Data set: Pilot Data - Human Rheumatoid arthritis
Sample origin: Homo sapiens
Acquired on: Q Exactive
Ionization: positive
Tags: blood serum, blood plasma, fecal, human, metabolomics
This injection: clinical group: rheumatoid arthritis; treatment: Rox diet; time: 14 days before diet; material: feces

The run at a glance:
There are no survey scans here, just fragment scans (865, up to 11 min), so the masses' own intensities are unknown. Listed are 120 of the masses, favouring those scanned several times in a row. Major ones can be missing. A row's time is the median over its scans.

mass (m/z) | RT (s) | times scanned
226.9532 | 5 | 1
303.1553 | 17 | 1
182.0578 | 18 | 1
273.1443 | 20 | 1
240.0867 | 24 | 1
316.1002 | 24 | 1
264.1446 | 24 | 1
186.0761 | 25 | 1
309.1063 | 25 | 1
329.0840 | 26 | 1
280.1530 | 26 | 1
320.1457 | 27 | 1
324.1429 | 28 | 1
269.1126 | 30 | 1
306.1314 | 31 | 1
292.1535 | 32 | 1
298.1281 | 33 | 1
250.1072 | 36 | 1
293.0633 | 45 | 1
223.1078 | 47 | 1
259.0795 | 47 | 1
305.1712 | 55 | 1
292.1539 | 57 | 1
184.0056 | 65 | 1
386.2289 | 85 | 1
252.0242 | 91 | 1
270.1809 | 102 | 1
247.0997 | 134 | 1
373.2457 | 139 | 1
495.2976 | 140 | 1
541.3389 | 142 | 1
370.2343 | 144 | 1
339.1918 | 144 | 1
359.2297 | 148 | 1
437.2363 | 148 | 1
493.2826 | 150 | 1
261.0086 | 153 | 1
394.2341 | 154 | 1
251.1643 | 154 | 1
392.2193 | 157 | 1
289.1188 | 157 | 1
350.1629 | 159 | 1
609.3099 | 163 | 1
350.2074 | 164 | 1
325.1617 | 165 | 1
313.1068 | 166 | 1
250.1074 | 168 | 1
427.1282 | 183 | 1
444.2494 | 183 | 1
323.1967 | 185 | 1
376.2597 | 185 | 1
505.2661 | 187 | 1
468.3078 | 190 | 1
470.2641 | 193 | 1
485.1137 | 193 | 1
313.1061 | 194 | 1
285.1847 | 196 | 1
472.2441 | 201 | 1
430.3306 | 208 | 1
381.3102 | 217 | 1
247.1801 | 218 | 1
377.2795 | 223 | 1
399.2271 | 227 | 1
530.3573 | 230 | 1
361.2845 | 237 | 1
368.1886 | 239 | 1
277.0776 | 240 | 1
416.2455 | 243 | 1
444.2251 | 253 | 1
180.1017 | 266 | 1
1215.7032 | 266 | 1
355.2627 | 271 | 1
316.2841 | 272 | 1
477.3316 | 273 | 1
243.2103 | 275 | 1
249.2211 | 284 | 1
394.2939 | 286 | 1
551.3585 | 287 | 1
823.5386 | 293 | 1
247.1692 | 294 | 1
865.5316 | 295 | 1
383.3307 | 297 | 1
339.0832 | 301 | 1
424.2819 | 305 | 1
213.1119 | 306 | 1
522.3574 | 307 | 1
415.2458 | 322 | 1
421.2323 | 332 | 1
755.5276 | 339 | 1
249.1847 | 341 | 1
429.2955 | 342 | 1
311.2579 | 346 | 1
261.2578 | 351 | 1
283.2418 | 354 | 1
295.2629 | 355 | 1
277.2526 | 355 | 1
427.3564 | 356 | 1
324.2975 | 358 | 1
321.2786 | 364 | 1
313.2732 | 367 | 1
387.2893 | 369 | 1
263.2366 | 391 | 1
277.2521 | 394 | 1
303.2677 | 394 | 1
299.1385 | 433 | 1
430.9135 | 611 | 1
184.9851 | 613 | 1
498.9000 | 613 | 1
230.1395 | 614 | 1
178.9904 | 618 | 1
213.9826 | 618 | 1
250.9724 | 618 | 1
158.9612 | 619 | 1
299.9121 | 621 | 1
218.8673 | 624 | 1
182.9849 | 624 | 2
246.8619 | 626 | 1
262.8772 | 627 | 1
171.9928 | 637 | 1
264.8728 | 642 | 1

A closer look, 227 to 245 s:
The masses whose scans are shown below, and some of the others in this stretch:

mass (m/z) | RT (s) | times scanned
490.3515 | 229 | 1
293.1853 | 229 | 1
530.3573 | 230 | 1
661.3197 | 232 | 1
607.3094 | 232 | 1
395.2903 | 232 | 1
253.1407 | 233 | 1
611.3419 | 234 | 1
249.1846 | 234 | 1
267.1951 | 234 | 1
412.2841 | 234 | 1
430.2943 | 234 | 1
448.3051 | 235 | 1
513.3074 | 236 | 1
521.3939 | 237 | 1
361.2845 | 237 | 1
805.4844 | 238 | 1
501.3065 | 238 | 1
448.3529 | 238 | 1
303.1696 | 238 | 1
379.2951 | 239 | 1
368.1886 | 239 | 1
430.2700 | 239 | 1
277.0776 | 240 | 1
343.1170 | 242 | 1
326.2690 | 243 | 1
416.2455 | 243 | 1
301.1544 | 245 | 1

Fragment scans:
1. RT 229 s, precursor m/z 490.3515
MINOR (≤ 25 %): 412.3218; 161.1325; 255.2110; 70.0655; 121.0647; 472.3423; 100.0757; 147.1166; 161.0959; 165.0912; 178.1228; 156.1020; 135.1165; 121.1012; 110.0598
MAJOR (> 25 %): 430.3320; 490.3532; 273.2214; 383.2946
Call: Composition C29H48NO5+; not identified further. (p = 0.99). Likely class: Steroids and steroid derivatives.
Assigned peaks: 70.0655: C4H8N+; 100.0757: C5H10NO+; 121.0647: C8H9O+; 147.1166: C11H15+; 161.0959: C11H13O+; 161.1325: C12H17+; 165.0912: C10H13O2+; 178.1228: C11H16NO+; 255.2110: C19H27+; 273.2214: C19H29O+; 383.2946: C26H39O2+; 412.3218: C27H42NO2+ (loss of C2H6O3); 430.3320: C27H44NO3+ (loss of C2H4O2); 472.3423: C29H46NO4+ (loss of H2O); 490.3532: C29H48NO5+ precursor

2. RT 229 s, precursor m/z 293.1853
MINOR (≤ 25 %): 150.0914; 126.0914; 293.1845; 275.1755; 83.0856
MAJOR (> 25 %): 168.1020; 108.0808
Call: Composition C16H25N2O3+; not identified further. (p = 0.98).
Assigned peaks: 108.0808: C7H10N+; 126.0914: C7H12NO+; 150.0914: C9H12NO+; 168.1020: C9H14NO2+; 275.1755: C16H23N2O2+ (loss of H2O); 293.1845: C16H25N2O3+ precursor

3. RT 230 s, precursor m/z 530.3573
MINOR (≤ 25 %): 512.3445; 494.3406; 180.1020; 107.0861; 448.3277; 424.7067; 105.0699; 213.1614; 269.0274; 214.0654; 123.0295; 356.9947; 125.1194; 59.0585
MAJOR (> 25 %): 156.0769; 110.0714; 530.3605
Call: [M+H]+ of His-CDCA (C30H47N3O5); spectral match. CC(CCC(=O)NC(Cc1c[nH]cn1)C(=O)O)C1CCC2C3C(O)CC4CC(O)CCC4(C)C3CCC12C Could also be His-HDCA (CC(CCC(=O)NC(Cc1c[nH]cn1)C(=O)O)C1CCC2C3CC(O)C4CC(O)CCC4(C)C3CCC12C).
Assigned peaks: 110.0714: C5H8N3+; 156.0769: C6H10N3O2+; 530.3605: C30H48N3O5+ precursor

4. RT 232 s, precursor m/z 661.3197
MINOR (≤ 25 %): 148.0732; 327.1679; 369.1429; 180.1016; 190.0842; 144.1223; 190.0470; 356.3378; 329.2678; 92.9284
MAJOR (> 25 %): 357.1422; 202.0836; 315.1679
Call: Likely formula C34H46N4O8 ([M+Na]+, ion C34H46N4NaO8+). (p = 0.70). Likely class: Tetrapyrroles and derivatives.
Assigned peaks: 148.0732: C7H11NNaO+; 180.1016: C10H14NO2+; 190.0470: C8H9NNaO3+; 190.0842: C9H13NNaO2+; 202.0836: C10H13NNaO2+; 315.1679: C16H24N2NaO3+; 327.1679: C17H24N2NaO3+; 357.1422: C17H22N2NaO5+; 369.1429: C18H22N2NaO5+

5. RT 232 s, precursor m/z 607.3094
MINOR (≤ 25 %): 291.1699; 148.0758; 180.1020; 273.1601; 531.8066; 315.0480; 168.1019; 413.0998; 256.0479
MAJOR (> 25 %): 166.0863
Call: Likely formula C33H42N4O7 ([M+H]+, ion C33H43N4O7+). (p = 0.94). Likely class: Tetrapyrroles and derivatives.
Assigned peaks: 148.0758: C9H10NO+; 166.0863: C9H12NO2+; 180.1020: C10H14NO2+; 273.1601: C16H21N2O2+; 291.1699: C16H23N2O3+

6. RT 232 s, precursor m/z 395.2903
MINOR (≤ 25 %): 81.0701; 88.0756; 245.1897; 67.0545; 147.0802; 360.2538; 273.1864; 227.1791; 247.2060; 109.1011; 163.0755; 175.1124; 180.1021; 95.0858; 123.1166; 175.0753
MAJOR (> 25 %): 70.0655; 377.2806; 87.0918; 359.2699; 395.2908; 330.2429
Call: Likely formula C22H38N2O4 ([M+H]+, ion C22H39N2O4+). (p = 0.84).
Assigned peaks: 67.0545: C5H7+; 70.0655: C4H8N+; 81.0701: C6H9+; 87.0918: C4H11N2+; 88.0756: C4H10NO+; 95.0858: C7H11+; 109.1011: C8H13+; 123.1166: C9H15+; 147.0802: C10H11O+; 163.0755: C10H11O2+; 175.0753: C11H11O2+; 175.1124: C12H15O+; 180.1021: C10H14NO2+; 245.1897: C17H25O+; 247.2060: C17H27O+; 330.2429: C21H32NO2+; 359.2699: C22H35N2O2+ (loss of 2 H2O); 360.2538: C22H34NO3+ (loss of H2O + NH3); 377.2806: C22H37N2O3+ (loss of H2O); 395.2908: C22H39N2O4+ precursor

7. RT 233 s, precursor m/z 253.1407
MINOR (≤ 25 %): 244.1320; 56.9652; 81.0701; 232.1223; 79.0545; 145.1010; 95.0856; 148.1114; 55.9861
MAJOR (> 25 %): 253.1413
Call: Best ion formula, uncertain: C12H22NaO4+. Another ion of the same compound would help confirm this.

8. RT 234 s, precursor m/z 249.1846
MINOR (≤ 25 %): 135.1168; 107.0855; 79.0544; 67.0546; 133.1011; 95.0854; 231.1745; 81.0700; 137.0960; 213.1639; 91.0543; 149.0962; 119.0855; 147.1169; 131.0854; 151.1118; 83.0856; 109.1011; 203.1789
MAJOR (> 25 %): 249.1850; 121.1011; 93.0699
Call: Composition C16H25O2+; not identified further. (p = 1.00).
Assigned peaks: 67.0546: C5H7+; 79.0544: C6H7+; 81.0700: C6H9+; 83.0856: C6H11+; 91.0543: C7H7+; 93.0699: C7H9+; 95.0854: C7H11+; 107.0855: C8H11+; 109.1011: C8H13+; 119.0855: C9H11+; 121.1011: C9H13+; 131.0854: C10H11+; 133.1011: C10H13+; 135.1168: C10H15+; 137.0960: C9H13O+; 147.1169: C11H15+; 149.0962: C10H13O+; 151.1118: C10H15O+ (loss of C6H10O); 203.1789: C15H23+ (loss of CH2O2); 213.1639: C16H21+ (loss of 2 H2O); 231.1745: C16H23O+ (loss of H2O); 249.1850: C16H25O2+ precursor

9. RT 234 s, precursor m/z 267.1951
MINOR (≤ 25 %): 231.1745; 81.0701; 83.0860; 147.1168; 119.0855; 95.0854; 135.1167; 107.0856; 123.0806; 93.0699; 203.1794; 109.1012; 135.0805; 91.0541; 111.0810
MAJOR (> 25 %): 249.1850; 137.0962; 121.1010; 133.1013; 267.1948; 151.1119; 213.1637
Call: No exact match. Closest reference: FA 18:2;O3 ([M+H-2H2O]+ 293.2111), shifted by -26.0157 (-C2H2). Ion formula C16H27O3+. The scaffold is a hypothesis.
Assigned peaks: 81.0701: C6H9+; 83.0860: C6H11+; 91.0541: C7H7+; 93.0699: C7H9+; 95.0854: C7H11+; 107.0856: C8H11+; 109.1012: C8H13+; 111.0810: C7H11O+; 119.0855: C9H11+; 121.1010: C9H13+; 123.0806: C8H11O+; 133.1013: C10H13+; 135.0805: C9H11O+; 135.1167: C10H15+; 137.0962: C9H13O+; 147.1168: C11H15+; 151.1119: C10H15O+; 203.1794: C15H23+ (loss of CH2O2 + H2O); 213.1637: C16H21+ (loss of 3 H2O); 231.1745: C16H23O+ (loss of 2 H2O); 249.1850: C16H25O2+ (loss of H2O); 267.1948: C16H27O3+ precursor

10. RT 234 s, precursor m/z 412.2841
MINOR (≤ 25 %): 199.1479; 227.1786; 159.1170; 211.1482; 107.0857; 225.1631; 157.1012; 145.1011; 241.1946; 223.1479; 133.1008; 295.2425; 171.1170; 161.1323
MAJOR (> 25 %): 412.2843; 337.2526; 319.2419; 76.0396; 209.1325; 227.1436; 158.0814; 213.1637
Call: Composition C26H38NO3+; not identified further. (p = 0.99). Likely class: Steroids and steroid derivatives.
Assigned peaks: 76.0396: C2H6NO2+; 107.0857: C8H11+; 133.1008: C10H13+; 145.1011: C11H13+; 157.1012: C12H13+; 158.0814: C7H12NO3+; 159.1170: C12H15+; 161.1323: C12H17+; 171.1170: C13H15+; 199.1479: C15H19+; 209.1325: C16H17+; 211.1482: C16H19+; 213.1637: C16H21+; 223.1479: C17H19+; 225.1631: C17H21+; 227.1436: C16H19O+; 227.1786: C17H23+; 241.1946: C18H25+; 295.2425: C22H31+; 319.2419: C24H31+ (loss of C2H7NO3); 337.2526: C24H33O+ (loss of C2H5NO2); 412.2843: C26H38NO3+ precursor

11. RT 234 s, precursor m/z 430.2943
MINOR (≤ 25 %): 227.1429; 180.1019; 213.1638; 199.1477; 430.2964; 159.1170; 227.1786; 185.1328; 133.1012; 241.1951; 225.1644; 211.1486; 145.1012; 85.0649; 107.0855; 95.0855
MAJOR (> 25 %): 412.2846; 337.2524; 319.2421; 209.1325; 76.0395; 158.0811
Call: Neutral formula C26H43NO6 ([M+H-2H2O]+); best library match glycocholic acid, SMILES CC(CCC(=O)NCC(=O)O)C1CCC2C3C(O)CC4CC(O)CCC4(C)C3CC(O)C12C. Belongs to Lipids and lipid-like molecules > Steroids and steroid derivatives.
Assigned peaks: 76.0395: C2H6NO2+; 85.0649: C5H9O+; 95.0855: C7H11+; 107.0855: C8H11+; 133.1012: C10H13+; 145.1012: C11H13+; 158.0811: C7H12NO3+ (*C(C)CCC(=O)NCC(=O)O); 159.1170: C12H15+; 185.1328: C14H17+; 199.1477: C15H19+; 209.1325: C16H17+; 211.1486: C16H19+; 213.1638: C16H21+; 225.1644: C17H21+; 227.1429: C16H19O+; 227.1786: C17H23+; 241.1951: C18H25+; 319.2421: C24H31+; 337.2524: C24H33O+ (loss of C2H7NO3); 412.2846: C26H38NO3+ (loss of H2O); 430.2964: C26H40NO4+ precursor

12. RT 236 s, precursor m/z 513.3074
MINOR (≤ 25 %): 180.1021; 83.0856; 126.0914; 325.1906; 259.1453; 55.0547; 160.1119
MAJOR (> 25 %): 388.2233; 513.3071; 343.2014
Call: Likely formula C28H40N4O5 ([M+H]+, ion C28H41N4O5+). (p = 0.71).
Assigned peaks: 55.0547: C4H7+; 83.0856: C6H11+; 126.0914: C7H12NO+; 180.1021: C10H14NO2+; 325.1906: C20H25N2O2+; 343.2014: C20H27N2O3+; 388.2233: C21H30N3O4+; 513.3071: C28H41N4O5+ precursor

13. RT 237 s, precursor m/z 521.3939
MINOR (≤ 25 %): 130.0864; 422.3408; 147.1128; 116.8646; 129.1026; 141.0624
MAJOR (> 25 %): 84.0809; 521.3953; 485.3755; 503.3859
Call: Likely formula C30H52N2O5 ([M+H]+, ion C30H53N2O5+). (p = 0.96). Likely class: Steroids and steroid derivatives.
Assigned peaks: 84.0809: C5H10N+; 129.1026: C6H13N2O+; 130.0864: C6H12NO2+; 147.1128: C6H15N2O2+; 422.3408: C29H44NO+; 485.3755: C30H49N2O3+ (loss of 2 H2O); 503.3859: C30H51N2O4+ (loss of H2O); 521.3953: C30H53N2O5+ precursor
Structure candidates for C30H52N2O5 [M+H]+, most likely first: 0.05 Lys-CDCA, CC(CCC(=O)NC(CCCCN)C(=O)O)C1CCC2C3C(O)CC4CC(O)CCC4(C)C3CCC12C; 0.04 CC(CCC(=O)NCCCCC(N)C(=O)O)C1CCC2C3C(O)CC4CC(O)CCC4(C)C3CCC12C (in silico); 0.04 CC(CCC(=O)NCCCCC(N)C(=O)O)C1CCC2C3CCC4CC(O)CCC4(C)C3CC(O)C12C; 0.04 CC(CCC(=O)NCCCCC(N)C(=O)O)C1CCC2C3CC(O)C4CC(O)CCC4(C)C3CCC12C (in silico); 0.83 something else

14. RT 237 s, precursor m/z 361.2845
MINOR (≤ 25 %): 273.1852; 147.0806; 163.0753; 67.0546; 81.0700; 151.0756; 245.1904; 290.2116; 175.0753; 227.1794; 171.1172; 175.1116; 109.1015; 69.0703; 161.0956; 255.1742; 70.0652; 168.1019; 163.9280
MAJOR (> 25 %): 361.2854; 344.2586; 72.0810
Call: Composition C22H37N2O2+; not identified further. (p = 0.99).
Assigned peaks: 67.0546: C5H7+; 69.0703: C5H9+; 70.0652: C4H8N+; 72.0810: C4H10N+; 81.0700: C6H9+; 109.1015: C8H13+; 147.0806: C10H11O+; 151.0756: C9H11O2+; 161.0956: C11H13O+; 163.0753: C10H11O2+; 168.1019: C9H14NO2+; 171.1172: C13H15+; 175.0753: C11H11O2+; 175.1116: C12H15O+; 227.1794: C17H23+; 245.1904: C17H25O+; 273.1852: C18H25O2+ (loss of C4H12N2); 290.2116: C18H28NO2+ (loss of C4H9N); 344.2586: C22H34NO2+ (loss of NH3); 361.2854: C22H37N2O2+ precursor

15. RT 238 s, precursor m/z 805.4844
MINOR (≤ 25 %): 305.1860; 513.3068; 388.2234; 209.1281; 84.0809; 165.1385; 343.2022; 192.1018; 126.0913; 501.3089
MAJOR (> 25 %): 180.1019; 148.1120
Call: By mass alone: 165.1385 C10H17N2+, 148.1120 C10H14N+, 84.0809 C5H10N+. No confident formula. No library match.

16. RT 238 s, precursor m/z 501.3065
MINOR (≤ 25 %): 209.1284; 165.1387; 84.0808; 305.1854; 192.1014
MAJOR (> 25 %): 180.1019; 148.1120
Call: Best ion formula, uncertain: C26H45O9+. Another ion of the same compound would help confirm this. Some main peaks are unassigned, so the spectrum may be mixed.

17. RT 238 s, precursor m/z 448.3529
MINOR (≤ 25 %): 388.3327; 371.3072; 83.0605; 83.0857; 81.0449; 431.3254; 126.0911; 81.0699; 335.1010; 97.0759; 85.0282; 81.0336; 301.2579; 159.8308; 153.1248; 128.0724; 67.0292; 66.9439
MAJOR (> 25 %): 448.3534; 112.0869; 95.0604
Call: Best ion formula, uncertain: C26H46N3O3+. (p = 0.77).
Assigned peaks: 81.0336: C5H5O+; 81.0449: C4H5N2+; 81.0699: C6H9+; 83.0605: C4H7N2+; 83.0857: C6H11+; 85.0282: C4H5O2+; 95.0604: C5H7N2+; 97.0759: C5H9N2+; 112.0869: C5H10N3+; 126.0911: C7H12NO+; 371.3072: C24H39N2O+ (loss of C2H7NO2); 388.3327: C24H42N3O+ (loss of C2H4O2); 431.3254: C26H43N2O3+ (loss of NH3); 448.3534: C26H46N3O3+ precursor
Structure candidates for C26H45N3O3 [M+H]+, most likely first: 0.21 His-C20:1, CCCCCCCCC=CCCCCCCCCCC(=O)NC(Cc1ncc[nH]1)C(=O)O; 0.79 something else

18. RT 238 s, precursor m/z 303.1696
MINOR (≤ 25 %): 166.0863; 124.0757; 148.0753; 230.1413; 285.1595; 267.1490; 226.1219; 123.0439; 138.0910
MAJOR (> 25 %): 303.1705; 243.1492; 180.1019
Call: [M+H]+ of C17H22N2O3; a weak lead is CCC1=C(C)C(=O)NC1=Cc1[nH]c(C)c(CCC(=O)O)c1C or something close to it. (p = 0.52). Likely class: Tetrapyrroles and derivatives.
Assigned peaks: 124.0757: C7H10NO+; 148.0753: C9H10NO+; 166.0863: C9H12NO2+; 180.1019: C10H14NO2+; 243.1492: C15H19N2O+ (loss of C2H4O2); 285.1595: C17H21N2O2+ (loss of H2O); 303.1705: C17H23N2O3+ precursor
Structure candidates for C17H22N2O3 [M+H]+, most likely first: 0.29 CCC1=C(C)C(=O)NC1=Cc1[nH]c(C)c(CCC(=O)O)c1C; 0.05 CCC1=C(CC)C(=Cc2[nH]cc(CCC(=O)O)c2C)NC1=O; 0.04 CCC1=C(C)C(=O)NC1=Cc1cc(C)c(CCCC(=O)O)[nH]1; 0.62 something else

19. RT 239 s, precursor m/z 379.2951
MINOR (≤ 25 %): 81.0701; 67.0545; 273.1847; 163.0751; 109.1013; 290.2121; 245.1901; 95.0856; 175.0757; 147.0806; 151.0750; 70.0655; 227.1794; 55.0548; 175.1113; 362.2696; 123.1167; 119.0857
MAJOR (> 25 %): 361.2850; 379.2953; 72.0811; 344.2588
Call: Likely formula C22H38N2O3 ([M+H]+, ion C22H39N2O3+). (p = 0.88).
Assigned peaks: 55.0548: C4H7+; 67.0545: C5H7+; 70.0655: C4H8N+; 72.0811: C4H10N+; 81.0701: C6H9+; 95.0856: C7H11+; 109.1013: C8H13+; 119.0857: C9H11+; 123.1167: C9H15+; 147.0806: C10H11O+; 151.0750: C9H11O2+; 163.0751: C10H11O2+; 175.0757: C11H11O2+; 175.1113: C12H15O+; 245.1901: C17H25O+; 290.2121: C18H28NO2+ (loss of C4H11NO); 344.2588: C22H34NO2+ (loss of H2O + NH3); 361.2850: C22H37N2O2+ (loss of H2O); 362.2696: C22H36NO3+ (loss of NH3); 379.2953: C22H39N2O3+ precursor

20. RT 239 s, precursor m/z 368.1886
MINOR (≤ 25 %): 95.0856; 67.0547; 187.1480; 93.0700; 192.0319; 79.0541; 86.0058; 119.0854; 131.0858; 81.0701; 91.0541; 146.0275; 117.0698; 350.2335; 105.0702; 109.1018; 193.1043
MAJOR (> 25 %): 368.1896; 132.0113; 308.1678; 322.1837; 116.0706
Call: Likely formula C19H29NO4S ([M+H]+, ion C19H30NO4S+). (p = 0.87).
Assigned peaks: 67.0547: C5H7+; 79.0541: C6H7+; 81.0701: C6H9+; 86.0058: C3H4NS+; 91.0541: C7H7+; 93.0700: C7H9+; 95.0856: C7H11+; 105.0702: C8H9+; 109.1018: C8H13+; 116.0706: C5H10NO2+; 117.0698: C9H9+; 119.0854: C9H11+; 131.0858: C10H11+; 132.0113: C4H6NO2S+; 146.0275: C5H8NO2S+; 187.1480: C14H19+; 192.0319: C6H10NO4S+; 193.1043: C12H17S+; 308.1678: C17H26NO2S+ (loss of C2H4O2); 322.1837: C18H28NO2S+ (loss of CH2O2); 368.1896: C19H30NO4S+ precursor

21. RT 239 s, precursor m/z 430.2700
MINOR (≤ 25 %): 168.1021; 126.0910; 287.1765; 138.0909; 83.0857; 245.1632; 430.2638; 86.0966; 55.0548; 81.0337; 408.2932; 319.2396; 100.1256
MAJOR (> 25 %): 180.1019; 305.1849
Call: Composition C24H36N3O4+; not identified further. (p = 0.96).
Assigned peaks: 55.0548: C4H7+; 81.0337: C5H5O+; 83.0857: C6H11+; 86.0966: C5H12N+; 126.0910: C7H12NO+; 138.0909: C8H12NO+; 168.1021: C9H14NO2+; 180.1019: C10H14NO2+; 287.1765: C17H23N2O2+; 305.1849: C17H25N2O3+

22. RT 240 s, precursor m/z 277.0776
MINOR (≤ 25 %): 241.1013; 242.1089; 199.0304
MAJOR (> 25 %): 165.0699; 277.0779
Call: Tentatively (2-Chlorophenyl)diphenylmethanol, OC(c1ccccc1)(c1ccccc1)c1ccccc1Cl (C19H15ClO, [M+H-H2O]+). (p = 0.67). Likely class: Triphenyl compounds.
Assigned peaks: 165.0699: C13H9+; 199.0304: C13H8Cl+ (loss of C6H6); 241.1013: C19H13+ (loss of HCl); 242.1089: C19H14+•; 277.0779: C19H14Cl+ precursor
Structure candidates for C19H15ClO [M+H-H2O]+, most likely first: 0.67 (2-Chlorophenyl)diphenylmethanol, OC(c1ccccc1)(c1ccccc1)c1ccccc1Cl; 0.03 (4-chlorophenyl)-diphenylmethanol, OC(c1ccccc1)(c1ccccc1)c1ccc(Cl)cc1; 0.30 something else

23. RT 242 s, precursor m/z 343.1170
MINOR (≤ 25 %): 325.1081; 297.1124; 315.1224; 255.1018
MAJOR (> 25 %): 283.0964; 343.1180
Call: Composition C19H19O6+; not identified further. (p = 1.00).
Assigned peaks: 283.0964: C17H15O4+ (loss of C2H4O2); 297.1124: C18H17O4+ (loss of CH2O2); 315.1224: C18H19O5+ (loss of CO); 325.1081: C19H17O5+ (loss of H2O); 343.1180: C19H19O6+ precursor

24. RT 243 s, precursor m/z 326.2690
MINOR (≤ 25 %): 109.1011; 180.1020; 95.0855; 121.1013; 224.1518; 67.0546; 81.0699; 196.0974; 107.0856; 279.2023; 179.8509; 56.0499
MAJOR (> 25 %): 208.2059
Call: Likely formula C19H35NO3 ([M+H]+, ion C19H36NO3+). (p = 0.76).
Assigned peaks: 67.0546: C5H7+; 81.0699: C6H9+; 95.0855: C7H11+; 107.0856: C8H11+; 109.1011: C8H13+; 121.1013: C9H13+; 208.2059: C14H26N+

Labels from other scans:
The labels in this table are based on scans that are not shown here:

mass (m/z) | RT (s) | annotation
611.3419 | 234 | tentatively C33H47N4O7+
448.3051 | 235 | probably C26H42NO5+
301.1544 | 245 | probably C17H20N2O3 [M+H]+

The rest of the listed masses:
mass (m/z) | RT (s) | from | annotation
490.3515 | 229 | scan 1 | C29H48NO5+
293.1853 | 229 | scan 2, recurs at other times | C16H25N2O3+ (perhaps background, or a peak's tail)
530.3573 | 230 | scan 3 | putatively His-CDCA or an isomer, C30H47N3O5 [M+H]+
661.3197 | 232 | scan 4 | probably C34H46N4O8 [M+Na]+
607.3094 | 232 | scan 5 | probably C33H42N4O7 [M+H]+
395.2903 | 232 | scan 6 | probably C22H38N2O4 [M+H]+
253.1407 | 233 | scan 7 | tentatively C12H22NaO4+
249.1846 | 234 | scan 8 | C16H25O2+
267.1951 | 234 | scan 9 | C16H27O3+
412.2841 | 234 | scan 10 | C26H38NO3+
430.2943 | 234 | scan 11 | putatively glycocholic acid, C26H43NO6 [M+H-2H2O]+
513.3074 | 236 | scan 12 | probably C28H40N4O5 [M+H]+
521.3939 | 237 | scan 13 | probably C30H52N2O5 [M+H]+
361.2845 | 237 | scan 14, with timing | probably [M+H-H2O]+ of the molecule that gives 379.2951 (C22H38N2O3)
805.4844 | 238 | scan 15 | unlabelled
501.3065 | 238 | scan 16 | tentatively C26H45O9+ (the spectrum may be mixed)
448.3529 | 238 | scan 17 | tentatively C26H46N3O3+
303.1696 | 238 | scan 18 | tentatively CCC1=C(C)C(=O)NC1=Cc1[nH]c(C)c(CCC(=O)O)c1C or an isomer, C17H22N2O3 [M+H]+
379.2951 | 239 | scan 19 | probably C22H38N2O3 [M+H]+
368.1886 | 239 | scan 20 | probably C19H29NO4S [M+H]+
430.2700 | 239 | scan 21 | C24H36N3O4+
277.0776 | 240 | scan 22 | tentatively (2-Chlorophenyl)diphenylmethanol, C19H15ClO [M+H-H2O]+
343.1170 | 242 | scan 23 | C19H19O6+
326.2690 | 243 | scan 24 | probably C19H35NO3 [M+H]+
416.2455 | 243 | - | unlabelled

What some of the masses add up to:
- At 239 s, 2 masses probably come from one molecule, C22H38N2O3: 379.2951 [M+H]+ and 361.2845 [M+H-H2O]+.